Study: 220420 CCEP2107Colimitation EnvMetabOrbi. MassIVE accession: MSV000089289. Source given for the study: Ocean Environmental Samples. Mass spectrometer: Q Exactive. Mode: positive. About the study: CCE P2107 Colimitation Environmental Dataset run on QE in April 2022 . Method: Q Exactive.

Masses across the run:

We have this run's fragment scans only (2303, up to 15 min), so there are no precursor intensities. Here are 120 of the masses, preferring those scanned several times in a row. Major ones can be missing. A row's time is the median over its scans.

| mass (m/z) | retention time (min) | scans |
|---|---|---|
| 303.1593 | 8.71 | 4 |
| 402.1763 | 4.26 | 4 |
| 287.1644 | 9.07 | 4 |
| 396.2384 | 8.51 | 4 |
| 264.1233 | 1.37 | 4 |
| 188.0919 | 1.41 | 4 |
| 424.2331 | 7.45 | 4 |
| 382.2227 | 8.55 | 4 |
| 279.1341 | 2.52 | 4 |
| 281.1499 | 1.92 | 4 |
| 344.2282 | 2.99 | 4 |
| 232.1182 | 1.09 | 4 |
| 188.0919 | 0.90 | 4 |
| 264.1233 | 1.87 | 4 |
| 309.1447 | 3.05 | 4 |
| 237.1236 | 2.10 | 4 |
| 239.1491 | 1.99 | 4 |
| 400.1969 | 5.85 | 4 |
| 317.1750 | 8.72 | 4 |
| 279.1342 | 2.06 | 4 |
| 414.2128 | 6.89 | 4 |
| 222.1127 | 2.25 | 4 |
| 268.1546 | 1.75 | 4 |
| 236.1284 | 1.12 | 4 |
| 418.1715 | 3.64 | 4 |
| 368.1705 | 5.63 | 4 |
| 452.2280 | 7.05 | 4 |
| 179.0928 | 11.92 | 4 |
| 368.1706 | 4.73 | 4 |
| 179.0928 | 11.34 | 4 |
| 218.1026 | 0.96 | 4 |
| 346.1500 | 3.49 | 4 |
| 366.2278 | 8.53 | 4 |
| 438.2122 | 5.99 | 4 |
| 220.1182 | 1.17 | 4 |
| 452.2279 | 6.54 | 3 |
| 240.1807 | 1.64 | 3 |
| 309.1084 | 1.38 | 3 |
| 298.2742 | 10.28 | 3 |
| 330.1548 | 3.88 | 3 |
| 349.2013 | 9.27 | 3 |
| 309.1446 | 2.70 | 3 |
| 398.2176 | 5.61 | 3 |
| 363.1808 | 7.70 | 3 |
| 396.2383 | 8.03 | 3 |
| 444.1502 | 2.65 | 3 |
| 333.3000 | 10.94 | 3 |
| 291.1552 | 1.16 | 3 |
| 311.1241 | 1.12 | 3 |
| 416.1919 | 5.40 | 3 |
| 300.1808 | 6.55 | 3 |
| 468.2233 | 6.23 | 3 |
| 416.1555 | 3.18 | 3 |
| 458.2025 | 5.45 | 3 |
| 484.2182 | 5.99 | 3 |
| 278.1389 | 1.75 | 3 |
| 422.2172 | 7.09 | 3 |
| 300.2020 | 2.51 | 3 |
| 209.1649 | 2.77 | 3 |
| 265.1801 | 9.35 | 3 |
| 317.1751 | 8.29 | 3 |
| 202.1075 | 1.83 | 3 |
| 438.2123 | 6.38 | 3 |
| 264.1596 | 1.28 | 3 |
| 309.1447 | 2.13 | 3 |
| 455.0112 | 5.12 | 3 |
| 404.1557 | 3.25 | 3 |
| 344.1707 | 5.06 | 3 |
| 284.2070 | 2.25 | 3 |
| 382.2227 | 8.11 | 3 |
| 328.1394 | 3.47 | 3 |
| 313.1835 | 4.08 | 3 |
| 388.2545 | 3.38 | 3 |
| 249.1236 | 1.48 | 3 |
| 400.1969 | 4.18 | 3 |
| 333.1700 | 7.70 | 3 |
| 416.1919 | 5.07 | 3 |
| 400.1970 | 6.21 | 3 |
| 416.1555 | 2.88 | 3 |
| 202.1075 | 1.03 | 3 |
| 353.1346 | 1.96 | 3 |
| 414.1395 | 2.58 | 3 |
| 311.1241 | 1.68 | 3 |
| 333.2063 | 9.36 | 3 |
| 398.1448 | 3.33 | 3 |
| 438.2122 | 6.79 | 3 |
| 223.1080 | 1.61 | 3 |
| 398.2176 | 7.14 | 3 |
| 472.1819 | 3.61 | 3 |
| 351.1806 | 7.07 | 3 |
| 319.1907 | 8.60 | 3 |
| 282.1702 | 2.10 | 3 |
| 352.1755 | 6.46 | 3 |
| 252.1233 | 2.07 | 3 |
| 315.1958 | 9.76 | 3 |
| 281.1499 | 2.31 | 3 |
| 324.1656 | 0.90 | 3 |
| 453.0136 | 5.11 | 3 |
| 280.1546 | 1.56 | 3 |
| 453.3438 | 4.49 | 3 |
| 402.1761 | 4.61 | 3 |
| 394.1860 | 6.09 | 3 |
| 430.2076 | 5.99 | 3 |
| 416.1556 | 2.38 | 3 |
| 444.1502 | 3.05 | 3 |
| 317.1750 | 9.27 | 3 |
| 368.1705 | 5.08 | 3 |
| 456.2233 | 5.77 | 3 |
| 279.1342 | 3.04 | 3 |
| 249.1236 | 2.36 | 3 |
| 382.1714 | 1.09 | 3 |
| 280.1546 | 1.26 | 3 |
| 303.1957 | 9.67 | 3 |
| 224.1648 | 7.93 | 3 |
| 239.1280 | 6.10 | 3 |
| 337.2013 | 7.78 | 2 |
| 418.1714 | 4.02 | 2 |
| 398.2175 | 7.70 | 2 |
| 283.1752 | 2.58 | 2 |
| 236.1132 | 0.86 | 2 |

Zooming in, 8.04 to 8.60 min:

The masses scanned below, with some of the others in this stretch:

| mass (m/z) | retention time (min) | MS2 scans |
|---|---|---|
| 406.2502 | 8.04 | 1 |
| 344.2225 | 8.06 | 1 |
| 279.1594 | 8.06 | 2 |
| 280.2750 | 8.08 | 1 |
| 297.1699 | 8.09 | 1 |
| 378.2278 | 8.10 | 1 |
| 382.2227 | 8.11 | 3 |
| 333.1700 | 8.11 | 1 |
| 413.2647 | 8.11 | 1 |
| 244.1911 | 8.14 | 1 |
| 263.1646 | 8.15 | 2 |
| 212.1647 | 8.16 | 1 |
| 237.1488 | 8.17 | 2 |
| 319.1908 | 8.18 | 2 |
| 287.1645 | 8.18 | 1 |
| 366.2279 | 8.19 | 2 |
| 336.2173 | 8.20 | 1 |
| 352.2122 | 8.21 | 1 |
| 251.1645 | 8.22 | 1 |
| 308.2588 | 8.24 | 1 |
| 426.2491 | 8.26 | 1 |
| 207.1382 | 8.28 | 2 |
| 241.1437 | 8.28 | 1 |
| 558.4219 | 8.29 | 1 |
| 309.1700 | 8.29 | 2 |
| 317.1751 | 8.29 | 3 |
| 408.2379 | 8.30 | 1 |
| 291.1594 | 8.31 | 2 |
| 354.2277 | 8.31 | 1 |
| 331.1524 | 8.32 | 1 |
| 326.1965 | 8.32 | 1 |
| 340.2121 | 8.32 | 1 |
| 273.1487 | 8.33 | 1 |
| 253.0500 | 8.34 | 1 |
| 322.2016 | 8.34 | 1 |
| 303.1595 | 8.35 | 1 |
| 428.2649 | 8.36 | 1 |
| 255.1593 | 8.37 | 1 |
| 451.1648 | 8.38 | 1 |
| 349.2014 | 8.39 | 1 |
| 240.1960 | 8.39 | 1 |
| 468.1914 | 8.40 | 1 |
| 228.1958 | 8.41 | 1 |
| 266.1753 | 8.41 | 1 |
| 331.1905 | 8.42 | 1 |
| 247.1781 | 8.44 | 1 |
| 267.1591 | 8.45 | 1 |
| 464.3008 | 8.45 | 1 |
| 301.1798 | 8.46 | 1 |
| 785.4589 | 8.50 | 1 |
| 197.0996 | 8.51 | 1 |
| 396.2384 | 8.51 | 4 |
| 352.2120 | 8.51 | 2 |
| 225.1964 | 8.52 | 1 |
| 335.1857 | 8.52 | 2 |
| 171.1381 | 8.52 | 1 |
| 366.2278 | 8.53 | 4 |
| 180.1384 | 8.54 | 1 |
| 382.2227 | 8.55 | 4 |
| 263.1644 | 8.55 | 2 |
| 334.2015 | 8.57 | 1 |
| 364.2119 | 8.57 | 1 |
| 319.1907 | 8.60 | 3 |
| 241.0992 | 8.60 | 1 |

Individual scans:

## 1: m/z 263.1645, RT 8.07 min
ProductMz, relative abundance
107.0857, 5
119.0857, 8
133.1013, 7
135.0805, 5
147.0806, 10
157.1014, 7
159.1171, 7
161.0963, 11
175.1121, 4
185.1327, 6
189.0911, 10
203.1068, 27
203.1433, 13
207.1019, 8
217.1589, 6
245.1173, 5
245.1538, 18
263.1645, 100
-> Level 3: related to the [M+H]+ ion of Damsin, C=C1C(=O)OC2C1CCC(C)C1CCC(=O)C12C, with +CH2 (+14.0157 Da). That gives C16H22O3 ([M+H]+). The scaffold is a hypothesis.
Assigned peaks: 107.0857 C8H11+; 119.0857 C9H11+; 135.0805 C9H11O+; 147.0806 C10H11O+; 157.1014 C12H13+; 159.1171 C12H15+; 161.0963 C11H13O+; 175.1121 C12H15O+ (loss of C4H8O2); 185.1327 C14H17+ (loss of C2H6O3); 189.0911 C12H13O2+ (loss of C4H10O); 203.1068 C13H15O2+ (loss of C3H8O); 203.1433 C14H19O+ (loss of C2H4O2); 217.1589 C15H21O+ (loss of CH2O2); 245.1538 C16H21O2+ (loss of H2O); 263.1645 C16H23O3+ precursor

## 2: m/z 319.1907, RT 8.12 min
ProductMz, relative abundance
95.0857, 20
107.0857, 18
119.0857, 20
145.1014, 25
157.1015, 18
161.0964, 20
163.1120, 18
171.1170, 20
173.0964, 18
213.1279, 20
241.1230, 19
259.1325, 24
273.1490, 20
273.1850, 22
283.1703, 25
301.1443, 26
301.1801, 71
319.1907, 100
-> Composition C19H27O4+; not identified further.
Assigned peaks: 95.0857 C7H11+; 107.0857 C8H11+; 119.0857 C9H11+; 157.1015 C12H13+; 161.0964 C11H13O+; 163.1120 C11H15O+; 171.1170 C13H15+; 173.0964 C12H13O+; 213.1279 C15H17O+; 241.1230 C16H17O2+; 259.1325 C16H19O3+ (loss of C3H8O); 273.1490 C17H21O3+ (loss of C2H6O); 273.1850 C18H25O2+ (loss of CH2O2); 283.1703 C19H23O2+ (loss of 2 H2O); 301.1801 C19H25O3+ (loss of H2O); 319.1907 C19H27O4+ precursor

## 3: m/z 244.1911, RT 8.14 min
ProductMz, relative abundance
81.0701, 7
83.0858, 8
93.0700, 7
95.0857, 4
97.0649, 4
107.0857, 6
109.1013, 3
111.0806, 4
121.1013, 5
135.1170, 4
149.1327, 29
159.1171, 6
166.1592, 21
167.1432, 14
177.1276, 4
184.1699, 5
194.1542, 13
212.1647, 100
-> Likely formula C13H25NO3 ([M+H]+, ion C13H26NO3+). Likely class: Fatty Acyls.
Assigned peaks: 81.0701 C6H9+; 83.0858 C6H11+; 93.0700 C7H9+; 95.0857 C7H11+; 107.0857 C8H11+; 149.1327 C11H17+; 159.1171 C12H15+; 166.1592 C11H20N+ (loss of C2H6O3); 167.1432 C11H19O+ (loss of C2H7NO2); 177.1276 C12H17O+; 184.1699 C11H22NO+ (loss of C2H4O2); 194.1542 C12H20NO+; 212.1647 C12H22NO2+ (loss of CH4O)

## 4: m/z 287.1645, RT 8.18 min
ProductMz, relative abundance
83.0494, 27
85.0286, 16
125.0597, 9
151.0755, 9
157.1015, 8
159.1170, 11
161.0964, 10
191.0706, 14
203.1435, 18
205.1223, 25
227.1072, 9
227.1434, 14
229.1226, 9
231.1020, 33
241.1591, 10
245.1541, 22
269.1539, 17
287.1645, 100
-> Composition C18H23O3+; not identified further.
Assigned peaks: 83.0494 C5H7O+; 85.0286 C4H5O2+; 125.0597 C7H9O2+; 151.0755 C9H11O2+; 157.1015 C12H13+; 159.1170 C12H15+; 161.0964 C11H13O+; 191.0706 C11H11O3+ (loss of C7H12); 203.1435 C14H19O+ (loss of C4H4O2); 205.1223 C13H17O2+ (loss of C5H6O); 227.1072 C15H15O2+ (loss of C3H8O); 227.1434 C16H19O+ (loss of C2H4O2); 229.1226 C15H17O2+ (loss of C3H6O); 231.1020 C14H15O3+ (loss of C4H8); 241.1591 C17H21O+ (loss of CH2O2); 245.1541 C16H21O2+ (loss of C2H2O); 269.1539 C18H21O2+ (loss of H2O); 287.1645 C18H23O3+ precursor

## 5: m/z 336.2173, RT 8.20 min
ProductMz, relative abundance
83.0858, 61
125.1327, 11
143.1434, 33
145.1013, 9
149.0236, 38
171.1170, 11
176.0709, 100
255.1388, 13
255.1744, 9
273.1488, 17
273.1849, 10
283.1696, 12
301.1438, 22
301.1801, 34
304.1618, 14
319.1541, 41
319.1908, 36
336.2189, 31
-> Composition C19H30NO4+; not identified further.
Assigned peaks: 83.0858 C6H11+; 125.1327 C9H17+; 143.1434 C9H19O+; 149.0236 C8H5O3+; 171.1170 C13H15+; 176.0709 C10H10NO2+; 255.1388 C17H19O2+; 255.1744 C18H23O+; 273.1488 C17H21O3+; 273.1849 C18H25O2+ (loss of CH5NO2); 283.1696 C19H23O2+ (loss of 2 H2O + NH3); 301.1801 C19H25O3+ (loss of H2O + NH3); 319.1908 C19H27O4+ (loss of NH3); 336.2189 C19H30NO4+ precursor

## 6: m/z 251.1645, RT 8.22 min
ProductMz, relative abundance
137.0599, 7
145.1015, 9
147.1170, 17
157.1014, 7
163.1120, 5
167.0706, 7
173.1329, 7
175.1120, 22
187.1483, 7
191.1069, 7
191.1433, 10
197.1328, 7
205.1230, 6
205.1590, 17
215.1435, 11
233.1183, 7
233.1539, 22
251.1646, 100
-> Likely formula C15H22O3 ([M+H]+, ion C15H23O3+).
Assigned peaks: 137.0599 C8H9O2+; 147.1170 C11H15+; 157.1014 C12H13+; 163.1120 C11H15O+ (loss of C4H8O2); 167.0706 C9H11O3+ (loss of C6H12); 173.1329 C13H17+ (loss of C2H6O3); 175.1120 C12H15O+ (loss of C3H8O2); 187.1483 C14H19+ (loss of CH2O2 + H2O); 191.1069 C12H15O2+ (loss of C3H8O); 191.1433 C13H19O+ (loss of C2H4O2); 197.1328 C15H17+ (loss of 3 H2O); 205.1230 C13H17O2+ (loss of C2H6O); 205.1590 C14H21O+ (loss of CH2O2); 215.1435 C15H19O+ (loss of 2 H2O); 233.1539 C15H21O2+ (loss of H2O); 251.1646 C15H23O3+ precursor

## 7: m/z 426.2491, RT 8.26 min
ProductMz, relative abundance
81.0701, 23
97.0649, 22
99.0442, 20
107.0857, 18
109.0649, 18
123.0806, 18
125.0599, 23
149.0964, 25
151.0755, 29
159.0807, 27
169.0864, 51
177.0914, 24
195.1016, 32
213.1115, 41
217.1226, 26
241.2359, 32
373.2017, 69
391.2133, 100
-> Likely formula C22H32O7 ([M+NH4]+, ion C22H36NO7+).
Assigned peaks: 81.0701 C6H9+; 97.0649 C6H9O+; 99.0442 C5H7O2+; 107.0857 C8H11+; 109.0649 C7H9O+; 123.0806 C8H11O+; 125.0599 C7H9O2+; 149.0964 C10H13O+; 151.0755 C9H11O2+; 159.0807 C11H11O+; 169.0864 C9H13O3+; 177.0914 C11H13O2+; 195.1016 C11H15O3+; 213.1115 C11H17O4+; 217.1226 C14H17O2+; 373.2017 C22H29O5+ (loss of 2 H2O + NH3); 391.2133 C22H31O6+ (loss of H2O + NH3)

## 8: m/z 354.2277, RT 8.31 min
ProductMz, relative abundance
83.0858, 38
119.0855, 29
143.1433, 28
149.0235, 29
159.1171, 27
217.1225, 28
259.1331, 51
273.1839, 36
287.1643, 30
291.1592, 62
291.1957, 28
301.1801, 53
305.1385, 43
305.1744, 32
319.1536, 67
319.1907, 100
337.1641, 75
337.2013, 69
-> Likely formula C19H28O5 ([M+NH4]+, ion C19H32NO5+).
Assigned peaks: 83.0858 C6H11+; 119.0855 C9H11+; 143.1433 C9H19O+; 149.0235 C8H5O3+; 159.1171 C12H15+; 259.1331 C16H19O3+; 287.1643 C18H23O3+; 291.1592 C17H23O4+; 291.1957 C18H27O3+ (loss of CH5NO2); 301.1801 C19H25O3+ (loss of 2 H2O + NH3); 305.1744 C18H25O4+; 319.1907 C19H27O4+ (loss of H2O + NH3); 337.2013 C19H29O5+ (loss of NH3)

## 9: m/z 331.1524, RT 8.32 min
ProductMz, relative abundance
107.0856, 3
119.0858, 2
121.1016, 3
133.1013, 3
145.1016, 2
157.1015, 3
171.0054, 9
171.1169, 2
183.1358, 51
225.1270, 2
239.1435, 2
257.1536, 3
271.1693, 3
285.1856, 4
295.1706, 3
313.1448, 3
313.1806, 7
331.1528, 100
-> [M+Na]+ of C17H24O5; a weak lead is Mono-hydroxy-isononyl phthalate, CC(O)CCC(C)CCCOC(=O)c1ccccc1C(=O)O or something close to it.
Assigned peaks: 107.0856 C8H11+; 119.0858 C9H11+; 157.1015 C12H13+; 171.1169 C13H15+; 183.1358 C9H20NaO2+; 225.1270 C16H17O+; 239.1435 C17H19O+; 257.1536 C17H21O2+; 331.1528 C17H24NaO5+ precursor

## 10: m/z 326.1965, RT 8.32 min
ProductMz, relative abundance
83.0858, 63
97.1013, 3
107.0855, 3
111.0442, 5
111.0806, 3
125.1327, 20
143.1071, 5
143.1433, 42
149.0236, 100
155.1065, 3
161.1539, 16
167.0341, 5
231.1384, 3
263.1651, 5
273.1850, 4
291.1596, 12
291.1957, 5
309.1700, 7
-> Elutes with scan 9, and the two masses fit one molecule, C17H24O5, as [M+Na]+ there and [M+NH4]+ here. The ion is then C17H28NO5+.
Assigned peaks: 83.0858 C6H11+; 111.0442 C6H7O2+; 125.1327 C9H17+; 143.1071 C8H15O2+; 143.1433 C9H19O+; 149.0236 C8H5O3+; 161.1539 C9H21O2+; 167.0341 C8H7O4+; 263.1651 C16H23O3+ (loss of CH5NO2); 291.1596 C17H23O4+ (loss of H2O + NH3); 309.1700 C17H25O5+ (loss of NH3)

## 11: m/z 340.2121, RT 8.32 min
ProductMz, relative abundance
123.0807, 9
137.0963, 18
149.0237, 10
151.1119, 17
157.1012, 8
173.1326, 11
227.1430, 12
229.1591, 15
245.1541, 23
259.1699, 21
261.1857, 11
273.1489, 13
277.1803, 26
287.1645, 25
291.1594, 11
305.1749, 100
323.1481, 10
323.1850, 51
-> Likely formula C18H26O5 ([M+NH4]+, ion C18H30NO5+).
Assigned peaks: 123.0807 C8H11O+; 137.0963 C9H13O+; 149.0237 C8H5O3+; 151.1119 C10H15O+; 157.1012 C12H13+; 173.1326 C13H17+; 227.1430 C16H19O+; 229.1591 C16H21O+; 245.1541 C16H21O2+; 259.1699 C17H23O2+; 261.1857 C17H25O2+ (loss of CH5NO3); 273.1489 C17H21O3+; 277.1803 C17H25O3+ (loss of CH5NO2); 287.1645 C18H23O3+ (loss of 2 H2O + NH3); 291.1594 C17H23O4+; 305.1749 C18H25O4+ (loss of H2O + NH3); 323.1850 C18H27O5+ (loss of NH3)

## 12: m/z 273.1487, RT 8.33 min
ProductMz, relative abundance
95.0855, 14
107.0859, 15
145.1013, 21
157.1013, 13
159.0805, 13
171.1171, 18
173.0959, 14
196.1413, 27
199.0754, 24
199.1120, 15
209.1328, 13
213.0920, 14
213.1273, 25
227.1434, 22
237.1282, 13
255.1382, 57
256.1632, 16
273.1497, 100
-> Composition C17H21O3+; not identified further.
Assigned peaks: 95.0855 C7H11+; 107.0859 C8H11+; 157.1013 C12H13+; 159.0805 C11H11O+; 171.1171 C13H15+; 173.0959 C12H13O+; 199.0754 C13H11O2+ (loss of C4H10O); 199.1120 C14H15O+ (loss of C3H6O2); 209.1328 C16H17+ (loss of CH2O2 + H2O); 213.0920 C14H13O2+ (loss of C3H8O); 213.1273 C15H17O+ (loss of C2H4O2); 227.1434 C16H19O+ (loss of CH2O2); 237.1282 C17H17O+ (loss of 2 H2O); 255.1382 C17H19O2+ (loss of H2O); 273.1497 C17H21O3+ precursor

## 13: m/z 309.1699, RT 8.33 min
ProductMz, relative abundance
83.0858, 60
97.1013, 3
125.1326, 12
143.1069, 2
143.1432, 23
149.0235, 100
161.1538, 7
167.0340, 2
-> Comes out with scan 9, and together they fit one molecule, C17H24O5, as [M+Na]+ there and [M+H]+ here. That would make the ion C17H25O5+.
Assigned peaks: 83.0858 C6H11+; 125.1326 C9H17+; 143.1432 C9H19O+; 149.0235 C8H5O3+; 161.1538 C9H21O2+
Ranked candidates for C17H24O5 [M+H]+: Mono-hydroxy-isononyl phthalate, CC(O)CCC(C)CCCOC(=O)c1ccccc1C(=O)O (0.21); CC(CC(C)C(C)C(C)O)OC(=O)c1ccccc1C(=O)O (0.05); something else (0.74)

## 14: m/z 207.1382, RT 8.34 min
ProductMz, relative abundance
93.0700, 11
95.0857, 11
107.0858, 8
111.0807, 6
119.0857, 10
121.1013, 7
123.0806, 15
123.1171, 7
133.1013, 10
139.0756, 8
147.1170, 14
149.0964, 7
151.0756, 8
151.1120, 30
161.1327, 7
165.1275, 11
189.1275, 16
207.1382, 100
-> Composition C13H19O2+; not identified further.
Assigned peaks: 93.0700 C7H9+; 95.0857 C7H11+; 107.0858 C8H11+; 111.0807 C7H11O+ (loss of C6H8O); 119.0857 C9H11+ (loss of C4H8O2); 123.0806 C8H11O+ (loss of C5H8O); 123.1171 C9H15+ (loss of C4H4O2); 139.0756 C8H11O2+ (loss of C5H8); 147.1170 C11H15+ (loss of C2H4O2); 149.0964 C10H13O+ (loss of C3H6O); 151.0756 C9H11O2+ (loss of C4H8); 151.1120 C10H15O+ (loss of C3H4O); 161.1327 C12H17+ (loss of CH2O2); 165.1275 C11H17O+ (loss of C2H2O); 189.1275 C13H17O+ (loss of H2O); 207.1382 C13H19O2+ precursor

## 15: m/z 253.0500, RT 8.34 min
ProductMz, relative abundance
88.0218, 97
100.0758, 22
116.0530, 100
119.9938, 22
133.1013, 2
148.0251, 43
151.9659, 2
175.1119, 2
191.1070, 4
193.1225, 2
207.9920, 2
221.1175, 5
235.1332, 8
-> Likely formula C8H16N2OS3 ([M+H]+, ion C8H17N2OS3+).
Assigned peaks: 88.0218 C3H6NS+; 100.0758 C5H10NO+; 116.0530 C5H10NS+; 119.9938 C3H6NS2+; 148.0251 C5H10NS2+
Ranked candidates for C8H16N2OS3 [M+H]+: CCN(CC)C(=S)SSC(=O)N(C)C (in silico) (0.07); CCN(CC)C(=O)SSC(=S)N(C)C (in silico) (0.06); something else (0.87)

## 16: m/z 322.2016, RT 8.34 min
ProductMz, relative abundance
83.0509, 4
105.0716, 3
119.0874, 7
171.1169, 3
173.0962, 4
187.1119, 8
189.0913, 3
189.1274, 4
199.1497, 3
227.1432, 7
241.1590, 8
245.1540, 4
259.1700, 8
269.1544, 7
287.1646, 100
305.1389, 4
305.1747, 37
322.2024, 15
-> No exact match. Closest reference: Psilostachyin B, C=C1C(=O)OC2C1CCC(C)=C1CCC(=O)OC12C ([M+NH4]+ 280.1543), shifted by +42.0470 (+C3H6). Formula C18H24O4, [M+NH4]+. Treat the relationship as a lead only.
Assigned peaks: 171.1169 C13H15+; 187.1119 C13H15O+; 189.0913 C12H13O2+; 189.1274 C13H17O+; 227.1432 C16H19O+; 241.1590 C17H21O+; 245.1540 C16H21O2+ (loss of C2H7NO2); 259.1700 C17H23O2+ (loss of CH5NO2); 269.1544 C18H21O2+ (loss of 2 H2O + NH3); 287.1646 C18H23O3+ (loss of H2O + NH3); 305.1747 C18H25O4+ (loss of NH3); 322.2024 C18H28NO4+ precursor

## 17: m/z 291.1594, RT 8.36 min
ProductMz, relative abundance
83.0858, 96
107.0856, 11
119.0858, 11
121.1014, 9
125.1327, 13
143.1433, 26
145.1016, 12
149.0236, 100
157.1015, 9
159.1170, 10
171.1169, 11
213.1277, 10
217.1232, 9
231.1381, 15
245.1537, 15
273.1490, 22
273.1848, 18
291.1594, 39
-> Composition C17H23O4+; not identified further.
Assigned peaks: 83.0858 C6H11+; 107.0856 C8H11+; 119.0858 C9H11+; 125.1327 C9H17+; 143.1433 C9H19O+; 149.0236 C8H5O3+; 157.1015 C12H13+; 159.1170 C12H15+; 171.1169 C13H15+; 213.1277 C15H17O+ (loss of C2H6O3); 217.1232 C14H17O2+ (loss of C3H6O2); 231.1381 C15H19O2+ (loss of C2H4O2); 245.1537 C16H21O2+ (loss of CH2O2); 273.1490 C17H21O3+ (loss of H2O); 291.1594 C17H23O4+ precursor

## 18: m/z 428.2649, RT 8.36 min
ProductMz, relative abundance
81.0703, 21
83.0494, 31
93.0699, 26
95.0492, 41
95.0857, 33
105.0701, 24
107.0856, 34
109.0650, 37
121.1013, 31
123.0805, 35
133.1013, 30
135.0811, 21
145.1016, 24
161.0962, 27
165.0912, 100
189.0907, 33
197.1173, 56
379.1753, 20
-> Likely formula C22H34O7 ([M+NH4]+, ion C22H38NO7+).
Assigned peaks: 81.0703 C6H9+; 83.0494 C5H7O+; 93.0699 C7H9+; 95.0492 C6H7O+; 95.0857 C7H11+; 105.0701 C8H9+; 107.0856 C8H11+; 109.0650 C7H9O+; 123.0805 C8H11O+; 135.0811 C9H11O+; 161.0962 C11H13O+; 165.0912 C10H13O2+; 189.0907 C12H13O2+; 197.1173 C11H17O3+

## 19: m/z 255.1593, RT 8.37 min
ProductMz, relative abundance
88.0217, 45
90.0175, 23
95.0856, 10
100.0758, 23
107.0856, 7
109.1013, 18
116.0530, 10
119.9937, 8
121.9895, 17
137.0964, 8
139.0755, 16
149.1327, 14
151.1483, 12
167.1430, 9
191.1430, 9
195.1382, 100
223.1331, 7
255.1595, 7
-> Composition C14H23O4+; not identified further.
Assigned peaks: 95.0856 C7H11+; 107.0856 C8H11+; 109.1013 C8H13+; 137.0964 C9H13O+; 139.0755 C8H11O2+; 149.1327 C11H17+; 151.1483 C11H19+; 167.1430 C11H19O+ (loss of C3H4O3); 191.1430 C13H19O+ (loss of CH2O2 + H2O); 195.1382 C12H19O2+ (loss of C2H4O2); 223.1331 C13H19O3+ (loss of CH4O); 255.1595 C14H23O4+ precursor

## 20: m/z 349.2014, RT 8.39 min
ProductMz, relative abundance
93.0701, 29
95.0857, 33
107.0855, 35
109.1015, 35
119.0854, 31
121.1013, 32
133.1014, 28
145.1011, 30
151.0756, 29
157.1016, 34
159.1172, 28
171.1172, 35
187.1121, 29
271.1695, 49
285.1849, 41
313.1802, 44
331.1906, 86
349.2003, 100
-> Composition C20H29O5+; not identified further.
Assigned peaks: 93.0701 C7H9+; 95.0857 C7H11+; 107.0855 C8H11+; 109.1015 C8H13+; 119.0854 C9H11+; 151.0756 C9H11O2+; 157.1016 C12H13+; 159.1172 C12H15+; 171.1172 C13H15+; 187.1121 C13H15O+; 271.1695 C18H23O2+ (loss of C2H6O3); 285.1849 C19H25O2+ (loss of CH2O2 + H2O); 313.1802 C20H25O3+ (loss of 2 H2O); 331.1906 C20H27O4+ (loss of H2O); 349.2003 C20H29O5+ precursor

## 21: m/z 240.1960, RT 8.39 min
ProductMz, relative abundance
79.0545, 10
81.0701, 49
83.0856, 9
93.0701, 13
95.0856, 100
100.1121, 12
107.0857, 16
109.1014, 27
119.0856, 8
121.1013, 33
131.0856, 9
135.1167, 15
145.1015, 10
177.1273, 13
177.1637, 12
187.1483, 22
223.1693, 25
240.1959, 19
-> Composition C14H26NO2+; not identified further.
Assigned peaks: 79.0545 C6H7+; 81.0701 C6H9+; 83.0856 C6H11+; 93.0701 C7H9+; 95.0856 C7H11+; 107.0857 C8H11+; 109.1014 C8H13+; 119.0856 C9H11+; 131.0856 C10H11+; 135.1167 C10H15+; 177.1273 C12H17O+; 177.1637 C13H21+ (loss of CH5NO2); 187.1483 C14H19+ (loss of 2 H2O + NH3); 223.1693 C14H23O2+ (loss of NH3); 240.1959 C14H26NO2+ precursor

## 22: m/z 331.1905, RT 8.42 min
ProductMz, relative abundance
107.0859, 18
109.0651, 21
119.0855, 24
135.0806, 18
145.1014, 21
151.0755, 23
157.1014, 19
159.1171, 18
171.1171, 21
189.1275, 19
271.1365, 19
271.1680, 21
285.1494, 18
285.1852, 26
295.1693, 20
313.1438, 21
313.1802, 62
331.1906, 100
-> Composition C20H27O4+; not identified further.
Assigned peaks: 107.0859 C8H11+; 109.0651 C7H9O+; 119.0855 C9H11+; 135.0806 C9H11O+; 151.0755 C9H11O2+; 157.1014 C12H13+; 159.1171 C12H15+; 171.1171 C13H15+; 189.1275 C13H17O+; 285.1494 C18H21O3+ (loss of C2H6O); 285.1852 C19H25O2+ (loss of CH2O2); 295.1693 C20H23O2+ (loss of 2 H2O); 313.1802 C20H25O3+ (loss of H2O); 331.1906 C20H27O4+ precursor

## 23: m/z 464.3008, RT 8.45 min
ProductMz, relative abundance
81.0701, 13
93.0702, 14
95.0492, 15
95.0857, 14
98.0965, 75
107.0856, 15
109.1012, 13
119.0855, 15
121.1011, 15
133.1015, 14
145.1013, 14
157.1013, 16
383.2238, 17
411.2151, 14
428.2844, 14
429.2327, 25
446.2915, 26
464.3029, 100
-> Composition C26H42NO6+; not identified further.
Assigned peaks: 81.0701 C6H9+; 93.0702 C7H9+; 95.0492 C6H7O+; 95.0857 C7H11+; 98.0965 C6H12N+; 107.0856 C8H11+; 109.1012 C8H13+; 119.0855 C9H11+; 157.1013 C12H13+; 446.2915 C26H40NO5+ (loss of H2O); 464.3029 C26H42NO6+ precursor

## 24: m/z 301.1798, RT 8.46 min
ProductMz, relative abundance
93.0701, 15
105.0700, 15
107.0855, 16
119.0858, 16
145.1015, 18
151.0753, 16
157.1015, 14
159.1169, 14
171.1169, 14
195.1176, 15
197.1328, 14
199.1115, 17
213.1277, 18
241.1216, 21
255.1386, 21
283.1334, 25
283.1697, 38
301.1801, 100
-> Composition C19H25O3+; not identified further.
Assigned peaks: 93.0701 C7H9+; 105.0700 C8H9+; 107.0855 C8H11+; 119.0858 C9H11+; 151.0753 C9H11O2+; 157.1015 C12H13+; 159.1169 C12H15+; 171.1169 C13H15+; 195.1176 C15H15+; 197.1328 C15H17+; 199.1115 C14H15O+; 213.1277 C15H17O+ (loss of C4H8O2); 255.1386 C17H19O2+ (loss of C2H6O); 283.1697 C19H23O2+ (loss of H2O); 301.1801 C19H25O3+ precursor

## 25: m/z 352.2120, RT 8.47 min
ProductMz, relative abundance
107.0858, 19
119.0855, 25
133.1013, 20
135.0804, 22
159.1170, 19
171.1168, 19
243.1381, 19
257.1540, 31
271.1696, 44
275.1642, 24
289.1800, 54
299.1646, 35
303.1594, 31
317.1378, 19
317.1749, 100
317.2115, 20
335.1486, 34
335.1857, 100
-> Likely formula C19H26O5 ([M+NH4]+, ion C19H30NO5+).
Assigned peaks: 107.0858 C8H11+; 119.0855 C9H11+; 135.0804 C9H11O+; 159.1170 C12H15+; 171.1168 C13H15+; 243.1381 C16H19O2+; 257.1540 C17H21O2+; 271.1696 C18H23O2+; 275.1642 C17H23O3+ (loss of C2H7NO2); 289.1800 C18H25O3+ (loss of CH5NO2); 299.1646 C19H23O3+ (loss of 2 H2O + NH3); 303.1594 C18H23O4+; 317.1749 C19H25O4+ (loss of H2O + NH3); 335.1857 C19H27O5+ (loss of NH3)

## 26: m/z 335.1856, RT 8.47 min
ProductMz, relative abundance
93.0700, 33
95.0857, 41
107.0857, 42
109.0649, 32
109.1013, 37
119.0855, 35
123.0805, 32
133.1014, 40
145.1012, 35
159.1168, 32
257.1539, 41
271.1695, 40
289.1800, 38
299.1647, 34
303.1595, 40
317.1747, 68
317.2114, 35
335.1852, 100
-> Composition C19H27O5+; not identified further.
Assigned peaks: 93.0700 C7H9+; 95.0857 C7H11+; 107.0857 C8H11+; 109.0649 C7H9O+; 109.1013 C8H13+; 119.0855 C9H11+; 123.0805 C8H11O+; 159.1168 C12H15+; 257.1539 C17H21O2+ (loss of C2H6O3); 271.1695 C18H23O2+ (loss of CH2O2 + H2O); 289.1800 C18H25O3+ (loss of CH2O2); 299.1647 C19H23O3+ (loss of 2 H2O); 303.1595 C18H23O4+ (loss of CH4O); 317.1747 C19H25O4+ (loss of H2O); 335.1852 C19H27O5+ precursor

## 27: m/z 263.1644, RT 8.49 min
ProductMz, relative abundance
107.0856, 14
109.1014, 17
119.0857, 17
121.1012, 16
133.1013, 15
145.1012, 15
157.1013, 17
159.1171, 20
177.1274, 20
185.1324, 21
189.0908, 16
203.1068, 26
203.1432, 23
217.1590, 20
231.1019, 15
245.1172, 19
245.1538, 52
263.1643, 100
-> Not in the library, but it fragments like Damsin (C=C1C(=O)OC2C1CCC(C)C1CCC(=O)C12C) offset by +14.0157 = +CH2. Formula C16H22O3, [M+H]+. The formula is firmer than the structure.
Assigned peaks: 107.0856 C8H11+; 109.1014 C8H13+; 119.0857 C9H11+; 157.1013 C12H13+; 159.1171 C12H15+; 185.1324 C14H17+ (loss of C2H6O3); 189.0908 C12H13O2+ (loss of C4H10O); 203.1068 C13H15O2+ (loss of C3H8O); 203.1432 C14H19O+ (loss of C2H4O2); 217.1590 C15H21O+ (loss of CH2O2); 245.1538 C16H21O2+ (loss of H2O); 263.1643 C16H23O3+ precursor

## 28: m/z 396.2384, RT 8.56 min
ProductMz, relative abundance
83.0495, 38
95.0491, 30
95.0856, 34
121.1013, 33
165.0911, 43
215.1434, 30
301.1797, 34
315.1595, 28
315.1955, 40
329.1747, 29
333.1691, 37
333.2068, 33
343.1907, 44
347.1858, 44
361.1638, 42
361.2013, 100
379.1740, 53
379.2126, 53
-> Likely formula C21H30O6 ([M+NH4]+, ion C21H34NO6+).
Assigned peaks: 83.0495 C5H7O+; 95.0491 C6H7O+; 95.0856 C7H11+; 165.0911 C10H13O2+; 215.1434 C15H19O+; 301.1797 C19H25O3+; 315.1595 C19H23O4+; 315.1955 C20H27O3+; 329.1747 C20H25O4+; 333.1691 C19H25O5+; 333.2068 C20H29O4+ (loss of CH5NO2); 343.1907 C21H27O4+ (loss of 2 H2O + NH3); 347.1858 C20H27O5+; 361.2013 C21H29O5+ (loss of H2O + NH3); 379.2126 C21H31O6+ (loss of NH3)

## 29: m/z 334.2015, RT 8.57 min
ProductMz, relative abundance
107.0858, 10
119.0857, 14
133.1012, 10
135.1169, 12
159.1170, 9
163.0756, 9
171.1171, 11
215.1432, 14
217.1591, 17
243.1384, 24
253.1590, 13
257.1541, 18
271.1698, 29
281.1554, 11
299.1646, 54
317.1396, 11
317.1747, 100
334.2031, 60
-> Composition C19H28NO4+; not identified further.
Assigned peaks: 107.0858 C8H11+; 119.0857 C9H11+; 135.1169 C10H15+; 159.1170 C12H15+; 163.0756 C10H11O2+; 171.1171 C13H15+; 215.1432 C15H19O+; 217.1591 C15H21O+; 243.1384 C16H19O2+ (loss of C3H9NO2); 253.1590 C18H21O+; 257.1541 C17H21O2+ (loss of C2H7NO2); 271.1698 C18H23O2+ (loss of CH5NO2); 299.1646 C19H23O3+ (loss of H2O + NH3); 317.1747 C19H25O4+ (loss of NH3); 334.2031 C19H28NO4+ precursor

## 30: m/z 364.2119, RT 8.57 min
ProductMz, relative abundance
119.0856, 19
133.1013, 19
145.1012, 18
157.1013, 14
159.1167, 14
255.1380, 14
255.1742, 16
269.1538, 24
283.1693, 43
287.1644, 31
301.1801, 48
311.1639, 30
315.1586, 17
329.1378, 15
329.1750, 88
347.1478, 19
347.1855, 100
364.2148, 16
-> Likely formula C20H26O5 ([M+NH4]+, ion C20H30NO5+).
Assigned peaks: 119.0856 C9H11+; 157.1013 C12H13+; 159.1167 C12H15+; 255.1380 C17H19O2+; 255.1742 C18H23O+; 269.1538 C18H21O2+; 283.1693 C19H23O2+; 287.1644 C18H23O3+ (loss of C2H7NO2); 301.1801 C19H25O3+ (loss of CH5NO2); 311.1639 C20H23O3+ (loss of 2 H2O + NH3); 315.1586 C19H23O4+; 329.1750 C20H25O4+ (loss of H2O + NH3); 347.1855 C20H27O5+ (loss of NH3); 364.2148 C20H30NO5+ precursor

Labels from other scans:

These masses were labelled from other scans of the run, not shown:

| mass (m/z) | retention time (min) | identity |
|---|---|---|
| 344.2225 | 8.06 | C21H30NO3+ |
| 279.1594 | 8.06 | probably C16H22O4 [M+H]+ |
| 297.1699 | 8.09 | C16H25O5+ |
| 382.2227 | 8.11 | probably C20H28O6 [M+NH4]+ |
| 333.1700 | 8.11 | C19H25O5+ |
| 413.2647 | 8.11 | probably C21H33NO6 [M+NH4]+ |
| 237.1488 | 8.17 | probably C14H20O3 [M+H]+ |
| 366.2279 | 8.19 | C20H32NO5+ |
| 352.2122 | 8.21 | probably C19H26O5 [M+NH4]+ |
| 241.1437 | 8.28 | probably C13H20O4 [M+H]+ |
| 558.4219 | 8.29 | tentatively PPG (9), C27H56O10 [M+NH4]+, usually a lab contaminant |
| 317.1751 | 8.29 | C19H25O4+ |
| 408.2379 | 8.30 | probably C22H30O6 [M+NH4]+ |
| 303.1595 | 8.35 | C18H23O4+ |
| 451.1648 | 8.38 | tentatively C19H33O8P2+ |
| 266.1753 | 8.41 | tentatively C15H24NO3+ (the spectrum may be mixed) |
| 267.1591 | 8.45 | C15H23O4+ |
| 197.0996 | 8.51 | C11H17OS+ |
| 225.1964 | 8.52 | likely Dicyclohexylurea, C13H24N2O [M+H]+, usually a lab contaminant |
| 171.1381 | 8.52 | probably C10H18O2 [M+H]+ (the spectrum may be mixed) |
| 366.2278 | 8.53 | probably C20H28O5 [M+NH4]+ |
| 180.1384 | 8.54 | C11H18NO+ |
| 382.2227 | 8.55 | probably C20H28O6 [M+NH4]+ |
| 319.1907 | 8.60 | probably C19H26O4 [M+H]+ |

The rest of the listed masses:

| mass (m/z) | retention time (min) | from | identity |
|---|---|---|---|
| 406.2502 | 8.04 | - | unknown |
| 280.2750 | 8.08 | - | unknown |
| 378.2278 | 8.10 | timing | probably [M+H-H2O]+ of the molecule that gives 413.2647 (C21H33NO6) |
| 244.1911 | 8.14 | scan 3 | probably C13H25NO3 [M+H]+ |
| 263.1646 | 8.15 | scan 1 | probably C16H22O3 [M+H]+ |
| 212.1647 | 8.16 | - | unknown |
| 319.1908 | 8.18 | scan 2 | C19H27O4+ |
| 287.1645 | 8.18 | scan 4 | C18H23O3+ |
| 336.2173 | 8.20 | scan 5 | C19H30NO4+ |
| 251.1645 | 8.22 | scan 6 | probably C15H22O3 [M+H]+ |
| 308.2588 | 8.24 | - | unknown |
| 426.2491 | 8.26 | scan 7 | probably C22H32O7 [M+NH4]+ |
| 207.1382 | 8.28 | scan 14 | C13H19O2+ |
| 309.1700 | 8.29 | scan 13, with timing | probably [M+H]+ of the molecule that gives 331.1524 (tentatively Mono-hydroxy-isononyl phthalate or an isomer), usually a lab contaminant |
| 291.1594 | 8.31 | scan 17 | C17H23O4+ |
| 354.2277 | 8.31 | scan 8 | probably C19H28O5 [M+NH4]+ |
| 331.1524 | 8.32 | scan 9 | tentatively Mono-hydroxy-isononyl phthalate or an isomer, C17H24O5 [M+Na]+, usually a lab contaminant |
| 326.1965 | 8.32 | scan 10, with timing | probably [M+NH4]+ of the molecule that gives 331.1524 (tentatively Mono-hydroxy-isononyl phthalate or an isomer), usually a lab contaminant |
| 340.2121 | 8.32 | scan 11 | probably C18H26O5 [M+NH4]+ |
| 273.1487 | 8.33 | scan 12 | C17H21O3+ |
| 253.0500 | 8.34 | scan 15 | probably C8H16N2OS3 [M+H]+ |
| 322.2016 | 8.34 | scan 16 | probably C18H24O4 [M+NH4]+ |
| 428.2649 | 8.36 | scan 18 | probably C22H34O7 [M+NH4]+ |
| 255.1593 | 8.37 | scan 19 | C14H23O4+ |
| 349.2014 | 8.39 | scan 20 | C20H29O5+ |
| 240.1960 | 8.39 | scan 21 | C14H26NO2+ |
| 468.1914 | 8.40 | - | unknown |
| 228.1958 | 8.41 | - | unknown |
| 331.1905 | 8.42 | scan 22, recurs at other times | C20H27O4+ (perhaps background, or a peak's tail) |
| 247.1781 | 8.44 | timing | probably [M+Na]+ of the molecule that gives 225.1964 (likely Dicyclohexylurea), usually a lab contaminant |
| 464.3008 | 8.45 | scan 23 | C26H42NO6+ |
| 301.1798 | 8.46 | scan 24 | C19H25O3+ |
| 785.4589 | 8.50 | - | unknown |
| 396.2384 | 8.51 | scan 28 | probably C21H30O6 [M+NH4]+ |
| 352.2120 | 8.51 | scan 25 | probably C19H26O5 [M+NH4]+ |
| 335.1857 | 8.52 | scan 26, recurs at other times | C19H27O5+ (perhaps background, or a peak's tail) |
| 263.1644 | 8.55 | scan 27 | probably C16H22O3 [M+H]+ |
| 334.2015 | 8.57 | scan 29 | C19H28NO4+ |
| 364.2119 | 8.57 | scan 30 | probably C20H26O5 [M+NH4]+ |
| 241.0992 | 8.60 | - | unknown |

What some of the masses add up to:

- At 8.11 min, 2 masses probably come from one molecule, C21H33NO6: 413.2647 [M+NH4]+ and 378.2278 [M+H-H2O]+.
- At 8.32 min, 3 masses probably come from one molecule, tentatively Mono-hydroxy-isononyl phthalate or an isomer (C17H24O5), usually a lab contaminant: 331.1524 [M+Na]+, 309.1700 [M+H]+ and 326.1965 [M+NH4]+.
- At 8.52 min, 2 masses probably come from one molecule, likely Dicyclohexylurea (C13H24N2O), usually a lab contaminant: 225.1964 [M+H]+ and 247.1781 [M+Na]+.